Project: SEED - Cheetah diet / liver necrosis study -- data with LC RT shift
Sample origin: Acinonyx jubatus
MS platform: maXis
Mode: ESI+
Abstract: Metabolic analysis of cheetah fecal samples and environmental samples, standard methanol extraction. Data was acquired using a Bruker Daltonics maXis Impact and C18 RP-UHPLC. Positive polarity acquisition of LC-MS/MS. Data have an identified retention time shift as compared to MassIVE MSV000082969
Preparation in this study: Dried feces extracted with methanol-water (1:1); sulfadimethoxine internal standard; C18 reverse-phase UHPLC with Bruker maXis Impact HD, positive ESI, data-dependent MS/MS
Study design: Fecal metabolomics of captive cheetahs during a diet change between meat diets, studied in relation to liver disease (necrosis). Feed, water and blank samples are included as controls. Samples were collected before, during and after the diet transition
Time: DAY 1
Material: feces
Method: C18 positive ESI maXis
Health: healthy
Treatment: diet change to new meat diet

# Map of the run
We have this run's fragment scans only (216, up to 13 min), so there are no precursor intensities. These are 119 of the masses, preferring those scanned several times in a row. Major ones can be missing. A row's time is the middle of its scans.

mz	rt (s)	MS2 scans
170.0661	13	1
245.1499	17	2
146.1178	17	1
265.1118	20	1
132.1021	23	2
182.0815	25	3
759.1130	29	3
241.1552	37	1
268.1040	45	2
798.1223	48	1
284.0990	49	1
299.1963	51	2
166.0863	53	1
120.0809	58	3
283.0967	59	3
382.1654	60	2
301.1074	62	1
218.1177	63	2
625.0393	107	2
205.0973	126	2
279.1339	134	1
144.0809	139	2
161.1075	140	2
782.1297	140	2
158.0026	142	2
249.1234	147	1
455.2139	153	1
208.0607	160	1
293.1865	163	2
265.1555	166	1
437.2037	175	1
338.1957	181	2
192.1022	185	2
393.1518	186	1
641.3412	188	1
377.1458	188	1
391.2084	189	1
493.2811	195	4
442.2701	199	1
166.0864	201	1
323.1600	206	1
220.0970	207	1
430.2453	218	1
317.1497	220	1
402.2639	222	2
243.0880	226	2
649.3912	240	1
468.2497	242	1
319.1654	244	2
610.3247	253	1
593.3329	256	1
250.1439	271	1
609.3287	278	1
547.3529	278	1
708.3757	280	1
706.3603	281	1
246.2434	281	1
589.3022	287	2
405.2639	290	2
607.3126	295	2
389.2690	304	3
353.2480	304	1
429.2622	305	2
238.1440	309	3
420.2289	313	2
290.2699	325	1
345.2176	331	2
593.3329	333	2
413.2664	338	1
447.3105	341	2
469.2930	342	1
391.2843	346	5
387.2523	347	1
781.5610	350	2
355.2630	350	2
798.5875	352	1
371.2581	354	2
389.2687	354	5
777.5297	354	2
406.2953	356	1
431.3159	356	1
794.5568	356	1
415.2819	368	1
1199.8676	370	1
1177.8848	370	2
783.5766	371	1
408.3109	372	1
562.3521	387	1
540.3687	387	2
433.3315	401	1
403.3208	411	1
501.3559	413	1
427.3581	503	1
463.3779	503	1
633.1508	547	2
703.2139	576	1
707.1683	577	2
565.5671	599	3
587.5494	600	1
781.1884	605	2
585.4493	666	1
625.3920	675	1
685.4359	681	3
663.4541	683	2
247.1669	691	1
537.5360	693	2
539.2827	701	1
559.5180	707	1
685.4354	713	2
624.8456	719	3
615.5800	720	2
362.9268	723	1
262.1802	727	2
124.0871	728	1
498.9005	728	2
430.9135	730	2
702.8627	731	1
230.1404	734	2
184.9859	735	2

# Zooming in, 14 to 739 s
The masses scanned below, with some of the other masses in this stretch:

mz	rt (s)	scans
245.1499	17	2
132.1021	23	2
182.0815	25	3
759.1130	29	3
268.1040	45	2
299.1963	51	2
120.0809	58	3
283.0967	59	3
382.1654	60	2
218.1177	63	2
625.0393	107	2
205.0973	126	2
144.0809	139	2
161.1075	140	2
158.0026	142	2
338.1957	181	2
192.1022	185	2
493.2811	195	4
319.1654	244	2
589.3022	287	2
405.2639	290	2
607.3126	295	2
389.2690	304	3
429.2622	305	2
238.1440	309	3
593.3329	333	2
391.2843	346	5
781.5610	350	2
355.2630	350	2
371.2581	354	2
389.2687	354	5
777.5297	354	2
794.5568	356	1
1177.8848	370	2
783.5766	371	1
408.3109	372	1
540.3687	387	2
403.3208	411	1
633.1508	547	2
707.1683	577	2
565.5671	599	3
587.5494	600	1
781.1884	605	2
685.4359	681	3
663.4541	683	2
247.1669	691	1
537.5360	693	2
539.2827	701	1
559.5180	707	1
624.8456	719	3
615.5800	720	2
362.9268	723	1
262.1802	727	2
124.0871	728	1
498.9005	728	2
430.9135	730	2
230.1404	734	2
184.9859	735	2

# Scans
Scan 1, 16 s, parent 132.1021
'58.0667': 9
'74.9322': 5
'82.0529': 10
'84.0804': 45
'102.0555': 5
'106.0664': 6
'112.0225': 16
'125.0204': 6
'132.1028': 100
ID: Likely formula C6H13NO2 ([M+H]+, ion C6H14NO2+).

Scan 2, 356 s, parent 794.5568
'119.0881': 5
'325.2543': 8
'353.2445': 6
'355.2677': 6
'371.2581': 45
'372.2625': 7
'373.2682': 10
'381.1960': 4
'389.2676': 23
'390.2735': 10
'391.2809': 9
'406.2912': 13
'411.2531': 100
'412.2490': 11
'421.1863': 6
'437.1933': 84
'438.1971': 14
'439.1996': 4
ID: Tentatively 3,12-Diketocholanic acid, CC(CCC(=O)O)C1CCC2C3CCC4CC(=O)CCC4(C)C3CC(=O)C12C (C24H36O4, [2M+NH4]+). Confidence 0.62. Likely class: Steroids and steroid derivatives. Another ion of the same compound would help confirm this.
Fragment ions: 421.1863 C22H29O8+; 412.2490 C25H34NO4+; 411.2531 C26H35O4+; 371.2581 C24H35O3+

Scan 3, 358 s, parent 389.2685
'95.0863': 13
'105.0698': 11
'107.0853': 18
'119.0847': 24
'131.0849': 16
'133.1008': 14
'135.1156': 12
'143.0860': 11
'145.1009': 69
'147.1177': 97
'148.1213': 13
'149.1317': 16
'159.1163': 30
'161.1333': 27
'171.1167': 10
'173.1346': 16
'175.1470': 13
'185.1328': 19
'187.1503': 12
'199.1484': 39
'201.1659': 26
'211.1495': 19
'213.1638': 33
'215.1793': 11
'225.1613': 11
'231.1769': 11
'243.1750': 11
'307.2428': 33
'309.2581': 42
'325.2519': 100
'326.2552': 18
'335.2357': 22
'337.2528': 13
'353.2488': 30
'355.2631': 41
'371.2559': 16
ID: Elutes with scan 2, and together they fit one molecule, C24H36O4, as [2M+NH4]+ there and [M+H]+ here. So this ion is probably C24H37O4+.
Fragment ions: 353.2488 C24H33O2+ loss of 2 H2O; 309.2581 C23H33+ loss of CH4O4; 307.2428 C23H31+; 243.1750 C17H23O+; 215.1793 C16H23+; 213.1638 C16H21+; 199.1484 C15H19+; 185.1328 C14H17+; 171.1167 C13H15+; 161.1333 C12H17+; 159.1163 C12H15+; 149.1317 C11H17+; 147.1177 C11H15+; 145.1009 C11H13+; 143.0860 C11H11+; 133.1008 C10H13+; 131.0849 C10H11+; 119.0847 C9H11+; 107.0853 C8H11+; 105.0698 C8H9+; 95.0863 C7H11+

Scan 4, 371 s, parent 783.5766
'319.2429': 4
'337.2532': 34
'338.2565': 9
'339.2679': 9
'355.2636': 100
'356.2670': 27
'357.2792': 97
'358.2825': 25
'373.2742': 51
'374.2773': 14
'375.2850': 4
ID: [M+H]+ of C48H78O8; a weak lead is CC(CCC(=O)O)C1CCC2C3C(O)CC4CC(OC(=O)CCC(C)C5CCC6C7C(O)CC8CC(O)CCC8(C)C7CC(O)C56C)CCC4(C)C3CCC12C or something close to it. Confidence 0.52.
Chance of each structure for C48H78O8 [M+H]+: CC(CCC(=O)O)C1CCC2C3C(O)CC4CC(OC(=O)CCC(C)C5CCC6C7C(O)CC8CC(O)CCC8(C)C7CC(O)C56C)CCC4(C)C3CCC12C (38%); CC(CCC(=O)OC1CCC2(C)C(C1)CC(O)C1C2CC(O)C2(C)C(C(C)CCC(=O)O)CCC12)C1CCC2C3CCC4CC(O)CCC4(C)C3CC(O)C12C (10%); CC(CCC(=O)OC1CCC2(C)C(C1)CC(O)C1C2CC(O)C2(C)C(C(C)CCC(=O)O)CCC12)C1CCC2C3C(O)CC4CC(O)CCC4(C)C3CCC12C (7%); not listed (45%)
Fragment ions: 373.2742 C24H37O3+; 357.2792 C24H37O2+; 355.2636 C24H35O2+; 339.2679 C24H35O+; 337.2532 C24H33O+; 319.2429 C24H31+

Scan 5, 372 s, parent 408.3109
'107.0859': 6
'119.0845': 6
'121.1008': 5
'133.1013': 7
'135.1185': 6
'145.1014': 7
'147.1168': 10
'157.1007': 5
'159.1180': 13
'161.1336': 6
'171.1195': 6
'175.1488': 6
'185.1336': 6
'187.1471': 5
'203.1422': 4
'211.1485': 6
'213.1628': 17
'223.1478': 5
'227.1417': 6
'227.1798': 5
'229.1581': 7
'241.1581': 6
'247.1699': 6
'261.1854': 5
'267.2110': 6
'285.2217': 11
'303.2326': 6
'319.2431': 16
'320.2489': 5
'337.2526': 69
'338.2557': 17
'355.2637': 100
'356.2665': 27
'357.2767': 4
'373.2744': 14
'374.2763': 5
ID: [M+NH4]+ of C24H38O4; a weak lead is 7alpha-hydroxy-3-oxo-5beta-cholan-24-oate, CC(CCC(=O)O)C1CCC2C3C(O)CC4CC(=O)CCC4(C)C3CCC12C or something close to it. Confidence 0.67. Likely class: Steroids and steroid derivatives.
Chance of each structure for C24H38O4 [M+NH4]+: 7alpha-hydroxy-3-oxo-5beta-cholan-24-oate, CC(CCC(=O)O)C1CCC2C3C(O)CC4CC(=O)CCC4(C)C3CCC12C (41%); 12alpha-hydroxy-3-oxo-5beta-cholan-24-oate, CC(CCC(=O)O)C1CCC2C3CCC4CC(=O)CCC4(C)C3CC(O)C12C (24%); 3beta-Hydroxy-11-oxo-5beta-cholan-24-oic Acid, CC(CCC(=O)O)C1CCC2C3CCC4CC(O)CCC4(C)C3C(=O)CC12C (6%); CC(CCC(=O)O)C1CCC2C3CC(=O)C4CC(O)CCC4(C)C3CCC12C (5%); not listed (24%)
Fragment ions: 373.2744 C24H37O3+ loss of H2O + NH3; 355.2637 C24H35O2+ loss of 2 H2O + NH3; 337.2526 C24H33O+; 319.2431 C24H31+; 303.2326 C20H31O2+; 261.1854 C17H25O2+; 247.1699 C16H23O2+; 223.1478 C17H19+; 211.1485 C16H19+; 185.1336 C14H17+; 175.1488 C13H19+; 161.1336 C12H17+; 159.1180 C12H15+; 157.1007 C12H13+; 147.1168 C11H15+; 145.1014 C11H13+; 133.1013 C10H13+; 121.1008 C9H13+; 107.0859 C8H11+

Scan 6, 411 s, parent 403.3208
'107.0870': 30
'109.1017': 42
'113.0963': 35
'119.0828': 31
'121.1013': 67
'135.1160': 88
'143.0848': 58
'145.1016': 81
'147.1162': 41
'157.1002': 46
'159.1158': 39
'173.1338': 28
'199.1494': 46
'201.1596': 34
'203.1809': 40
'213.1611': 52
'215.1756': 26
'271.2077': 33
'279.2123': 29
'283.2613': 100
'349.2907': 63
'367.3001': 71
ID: Composition C26H43O3+; not identified further. Confidence 0.95.
Chance of each structure for C26H42O3 [M+H]+: C=C1C(O)CC(=CC=C2CCCC3(C)C2CCC3C(C)CCCC(C)O)CC1O (8%); CC(CCCC(C)(C)O)C1CCC2C(C=CC3=CC(O)CC(O)C3)=CCCC21C (7%); not listed (85%)
Fragment ions: 367.3001 C26H39O+ loss of 2 H2O; 349.2907 C26H37+ loss of 3 H2O; 147.1162 C11H15+; 145.1016 C11H13+; 143.0848 C11H11+; 135.1160 C10H15+; 121.1013 C9H13+; 113.0963 C7H13O+; 109.1017 C8H13+

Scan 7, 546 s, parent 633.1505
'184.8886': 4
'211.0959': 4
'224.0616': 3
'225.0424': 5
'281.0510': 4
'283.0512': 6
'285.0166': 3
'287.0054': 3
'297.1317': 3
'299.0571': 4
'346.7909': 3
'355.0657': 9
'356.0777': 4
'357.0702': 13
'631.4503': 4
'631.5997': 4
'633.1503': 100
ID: Likely siloxane background ion. This scan alone may not settle the call. Confidence 0.93.

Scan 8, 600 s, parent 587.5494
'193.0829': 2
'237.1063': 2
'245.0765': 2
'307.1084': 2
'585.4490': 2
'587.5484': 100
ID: Composition C36H72N2NaO2+; not identified further. Another ion of the same compound would help confirm this.

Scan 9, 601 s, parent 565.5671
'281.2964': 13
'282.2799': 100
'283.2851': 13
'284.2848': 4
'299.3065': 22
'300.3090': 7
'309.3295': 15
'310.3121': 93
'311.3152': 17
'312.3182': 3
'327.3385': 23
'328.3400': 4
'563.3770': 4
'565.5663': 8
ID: [M+H]+ of C36H72N2O2; probably N-[2-(hexadecanoylamino)ethyl]octadecanamide, CCCCCCCCCCCCCCCCCC(=O)NCCNC(=O)CCCCCCCCCCCCCCC or a near isomer. Confidence 0.73. Likely class: Fatty Acyls.
Fragment ions: 565.5663 precursor; 327.3385 C20H43N2O+; 299.3065 C18H39N2O+; 282.2799 C18H36NO+; 281.2964 C18H37N2+

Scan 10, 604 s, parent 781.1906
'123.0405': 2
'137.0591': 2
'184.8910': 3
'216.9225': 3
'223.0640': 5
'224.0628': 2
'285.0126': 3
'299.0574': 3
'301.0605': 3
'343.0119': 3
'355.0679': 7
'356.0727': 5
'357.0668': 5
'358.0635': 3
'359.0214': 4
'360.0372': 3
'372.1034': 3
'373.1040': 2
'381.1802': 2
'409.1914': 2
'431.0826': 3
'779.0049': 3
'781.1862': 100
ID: Likely siloxane background ion. This scan alone may not settle the call. Confidence 0.92.

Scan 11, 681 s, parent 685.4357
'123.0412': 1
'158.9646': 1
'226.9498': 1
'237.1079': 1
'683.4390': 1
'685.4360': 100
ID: Composition C42H63NaO4P+; not identified further. Another ion of the same compound would help confirm this.

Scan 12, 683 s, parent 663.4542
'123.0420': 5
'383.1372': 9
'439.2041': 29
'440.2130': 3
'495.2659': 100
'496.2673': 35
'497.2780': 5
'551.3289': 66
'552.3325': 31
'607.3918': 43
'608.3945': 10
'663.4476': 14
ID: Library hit: Tris(2,4-di-tert-butylphenyl)phosphate; C42H63O4P; [M+H]+; CC(C)(C)c1ccc(OP(=O)(Oc2ccc(C(C)(C)C)cc2C(C)(C)C)Oc2ccc(C(C)(C)C)cc2C(C)(C)C)c(C(C)(C)C)c1. Stereochemistry is not determined. Compound class: Organic acids and derivatives / Organic phosphoric acids and derivatives.
Fragment ions: 663.4476 precursor; 607.3918 C38H56O4P+ loss of C4H8; 551.3289 C34H48O4P+; 495.2659 C30H40O4P+; 439.2041 C26H32O4P+

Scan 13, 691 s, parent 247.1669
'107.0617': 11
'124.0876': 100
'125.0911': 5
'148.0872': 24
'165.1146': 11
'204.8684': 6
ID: Tentative composition C12H19N6+. Confidence 0.74.
Fragment ions: 165.1146 C8H13N4+ loss of C4H6N2; 148.0872 C8H10N3+ loss of C4H9N3; 124.0876 C6H10N3+

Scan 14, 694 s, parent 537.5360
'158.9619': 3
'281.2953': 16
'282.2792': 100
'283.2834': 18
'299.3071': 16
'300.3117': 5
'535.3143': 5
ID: Tentative composition C34H69N2O2+. This spectrum alone may not be enough to confirm it. Confidence 0.83.
Chance of each structure for C34H68N2O2 [M+H]+: N-[2-(hexadecanoylamino)ethyl]hexadecanamide, CCCCCCCCCCCCCCCC(=O)NCCNC(=O)CCCCCCCCCCCCCCC (48%); not listed (52%)
Fragment ions: 299.3071 C18H39N2O+; 282.2792 C18H36NO+; 281.2953 C18H37N2+

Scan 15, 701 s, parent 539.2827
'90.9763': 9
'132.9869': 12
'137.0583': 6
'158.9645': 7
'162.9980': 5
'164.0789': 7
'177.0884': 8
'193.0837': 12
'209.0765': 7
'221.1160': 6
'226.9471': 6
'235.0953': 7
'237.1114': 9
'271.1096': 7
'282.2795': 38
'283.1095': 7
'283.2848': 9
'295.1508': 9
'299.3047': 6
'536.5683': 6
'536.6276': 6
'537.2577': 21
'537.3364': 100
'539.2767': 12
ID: Tentative composition C26H44NaO10+. This spectrum alone may not be enough to confirm it. Much of the strong signal is not assigned to this ion.

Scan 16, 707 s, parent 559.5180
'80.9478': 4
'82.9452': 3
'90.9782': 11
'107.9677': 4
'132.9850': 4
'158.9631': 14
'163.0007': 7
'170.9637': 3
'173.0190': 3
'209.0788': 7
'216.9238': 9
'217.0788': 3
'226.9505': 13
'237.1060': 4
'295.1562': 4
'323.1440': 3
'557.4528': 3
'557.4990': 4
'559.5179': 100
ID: Likely inorganic or metal-containing ion. This scan alone may not settle the call. Confidence 0.78.

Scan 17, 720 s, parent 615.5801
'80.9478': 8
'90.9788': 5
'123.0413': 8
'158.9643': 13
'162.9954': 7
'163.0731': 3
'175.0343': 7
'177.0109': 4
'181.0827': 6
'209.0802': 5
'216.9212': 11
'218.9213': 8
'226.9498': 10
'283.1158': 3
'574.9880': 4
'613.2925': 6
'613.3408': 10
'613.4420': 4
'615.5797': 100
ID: Likely inorganic or metal-containing ion. Confidence 0.80.

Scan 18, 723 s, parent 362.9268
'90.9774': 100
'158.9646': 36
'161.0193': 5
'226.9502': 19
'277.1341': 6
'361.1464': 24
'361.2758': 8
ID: Likely salt cluster ion. Confidence 0.80.

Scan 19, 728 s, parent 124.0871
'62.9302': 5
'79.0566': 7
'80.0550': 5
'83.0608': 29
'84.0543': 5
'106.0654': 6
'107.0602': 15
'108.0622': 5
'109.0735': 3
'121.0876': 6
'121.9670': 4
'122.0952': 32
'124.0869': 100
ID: Composition C6H10N3+; not identified further.

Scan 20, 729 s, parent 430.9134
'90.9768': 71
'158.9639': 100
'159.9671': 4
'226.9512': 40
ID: Likely salt cluster ion. Confidence 0.84.

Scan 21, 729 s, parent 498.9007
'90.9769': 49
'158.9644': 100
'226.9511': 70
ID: Likely salt cluster ion. Confidence 0.96.

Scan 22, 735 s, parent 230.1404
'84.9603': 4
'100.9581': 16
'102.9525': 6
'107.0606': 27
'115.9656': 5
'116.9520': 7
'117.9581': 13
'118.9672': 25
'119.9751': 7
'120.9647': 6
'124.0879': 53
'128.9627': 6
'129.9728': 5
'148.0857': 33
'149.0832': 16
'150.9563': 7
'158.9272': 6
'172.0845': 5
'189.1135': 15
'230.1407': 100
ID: Tentative composition C12H16N5+. This spectrum alone may not be enough to confirm it.

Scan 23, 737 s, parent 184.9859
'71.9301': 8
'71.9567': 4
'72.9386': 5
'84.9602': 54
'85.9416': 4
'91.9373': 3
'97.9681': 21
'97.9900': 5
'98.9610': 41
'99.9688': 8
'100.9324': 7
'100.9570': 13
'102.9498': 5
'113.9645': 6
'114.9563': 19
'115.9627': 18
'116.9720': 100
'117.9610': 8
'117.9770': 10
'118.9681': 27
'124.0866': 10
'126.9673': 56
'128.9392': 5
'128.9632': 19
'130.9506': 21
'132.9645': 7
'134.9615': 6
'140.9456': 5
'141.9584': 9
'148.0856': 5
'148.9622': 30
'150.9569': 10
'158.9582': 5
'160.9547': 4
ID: Likely inorganic or metal-containing ion. Confidence 0.80.

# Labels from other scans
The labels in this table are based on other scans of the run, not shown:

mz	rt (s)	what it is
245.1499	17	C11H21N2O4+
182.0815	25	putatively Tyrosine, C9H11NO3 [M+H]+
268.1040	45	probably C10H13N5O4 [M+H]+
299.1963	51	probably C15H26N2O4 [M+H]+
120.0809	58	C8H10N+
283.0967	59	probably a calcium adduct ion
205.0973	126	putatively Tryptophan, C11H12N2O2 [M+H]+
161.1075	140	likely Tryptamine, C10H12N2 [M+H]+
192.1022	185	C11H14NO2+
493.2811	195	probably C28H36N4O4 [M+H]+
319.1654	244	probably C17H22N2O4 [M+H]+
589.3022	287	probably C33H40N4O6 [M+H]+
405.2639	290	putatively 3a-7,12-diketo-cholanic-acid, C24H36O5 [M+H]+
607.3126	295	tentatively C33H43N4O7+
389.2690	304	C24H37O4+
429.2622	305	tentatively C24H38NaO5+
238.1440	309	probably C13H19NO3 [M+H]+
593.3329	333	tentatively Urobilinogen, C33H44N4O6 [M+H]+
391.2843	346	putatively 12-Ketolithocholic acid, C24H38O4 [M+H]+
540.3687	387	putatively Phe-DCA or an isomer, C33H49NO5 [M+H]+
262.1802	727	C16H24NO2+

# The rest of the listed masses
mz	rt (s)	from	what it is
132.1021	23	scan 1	probably C6H13NO2 [M+H]+
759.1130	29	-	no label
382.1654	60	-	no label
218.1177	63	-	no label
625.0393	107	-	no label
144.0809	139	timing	probably [M+H-NH3]+ of the molecule that gives 161.1075 (likely Tryptamine)
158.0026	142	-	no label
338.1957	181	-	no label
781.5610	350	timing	probably [2M+H]+ of the molecule that gives 391.2843 (putatively 12-Ketolithocholic acid)
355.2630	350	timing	probably [M+H-2H2O]+ of the molecule that gives 391.2843 (putatively 12-Ketolithocholic acid)
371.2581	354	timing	probably [M+H-H2O]+ of the molecule that gives 794.5568 (tentatively 3,12-Diketocholanic acid)
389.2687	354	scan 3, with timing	probably [M+H]+ of the molecule that gives 794.5568 (tentatively 3,12-Diketocholanic acid)
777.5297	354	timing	probably [2M+H]+ of the molecule that gives 794.5568 (tentatively 3,12-Diketocholanic acid)
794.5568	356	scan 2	tentatively 3,12-Diketocholanic acid, C24H36O4 [2M+NH4]+
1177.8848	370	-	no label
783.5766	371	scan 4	tentatively CC(CCC(=O)O)C1CCC2C3C(O)CC4CC(OC(=O)CCC(C)C5CCC6C7C(O)CC8CC(O)CCC8(C)C7CC(O)C56C)CCC4(C)C3CCC12C or an isomer, C48H78O8 [M+H]+
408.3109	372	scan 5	tentatively 7alpha-hydroxy-3-oxo-5beta-cholan-24-oate or an isomer, C24H38O4 [M+NH4]+
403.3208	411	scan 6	C26H43O3+
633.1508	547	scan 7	probably a siloxane background ion
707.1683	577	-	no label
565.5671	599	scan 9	likely N-[2-(hexadecanoylamino)ethyl]octadecanamide or an isomer, C36H72N2O2 [M+H]+, usually a lab contaminant
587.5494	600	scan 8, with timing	probably [M+Na]+ of the molecule that gives 565.5671 (likely N-[2-(hexadecanoylamino)ethyl]octadecanamide or an isomer), usually a lab contaminant
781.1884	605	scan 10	probably a siloxane background ion
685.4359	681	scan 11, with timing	probably [M+Na]+ of the molecule that gives 663.4541 (putatively Tris(2,4-di-tert-butylphenyl)phosphate), usually a lab contaminant
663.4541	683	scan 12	putatively Tris(2,4-di-tert-butylphenyl)phosphate, C42H63O4P [M+H]+, usually a lab contaminant
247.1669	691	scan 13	tentatively C12H19N6+
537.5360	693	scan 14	tentatively C34H69N2O2+
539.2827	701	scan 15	tentatively C26H44NaO10+ (the spectrum may be mixed)
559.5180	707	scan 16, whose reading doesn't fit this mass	no label
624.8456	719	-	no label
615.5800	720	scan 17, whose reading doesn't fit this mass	no label
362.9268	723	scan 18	probably a salt cluster ion
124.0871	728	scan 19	probably C6H10N3+
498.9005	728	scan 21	probably a salt cluster ion
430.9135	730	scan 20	probably a salt cluster ion
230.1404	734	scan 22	tentatively C12H16N5+
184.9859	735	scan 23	probably an inorganic or metal-containing ion

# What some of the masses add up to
- At 140 s, 2 masses probably come from one molecule, likely Tryptamine (C10H12N2): 161.1075 [M+H]+ and 144.0809 [M+H-NH3]+.
- At 346 s, 3 masses probably come from one molecule, putatively 12-Ketolithocholic acid (C24H38O4): 391.2843 [M+H]+, 355.2630 [M+H-2H2O]+ and 781.5610 [2M+H]+.
- At 356 s, 4 masses probably come from one molecule, tentatively 3,12-Diketocholanic acid (C24H36O4): 794.5568 [2M+NH4]+, 389.2687 [M+H]+, 371.2581 [M+H-H2O]+ and 777.5297 [2M+H]+.
- At 599 s, 2 masses probably come from one molecule, likely N-[2-(hexadecanoylamino)ethyl]octadecanamide or an isomer (C36H72N2O2), usually a lab contaminant: 565.5671 [M+H]+ and 587.5494 [M+Na]+.
- At 683 s, 2 masses probably come from one molecule, putatively Tris(2,4-di-tert-butylphenyl)phosphate (C42H63O4P), usually a lab contaminant: 663.4541 [M+H]+ and 685.4359 [M+Na]+.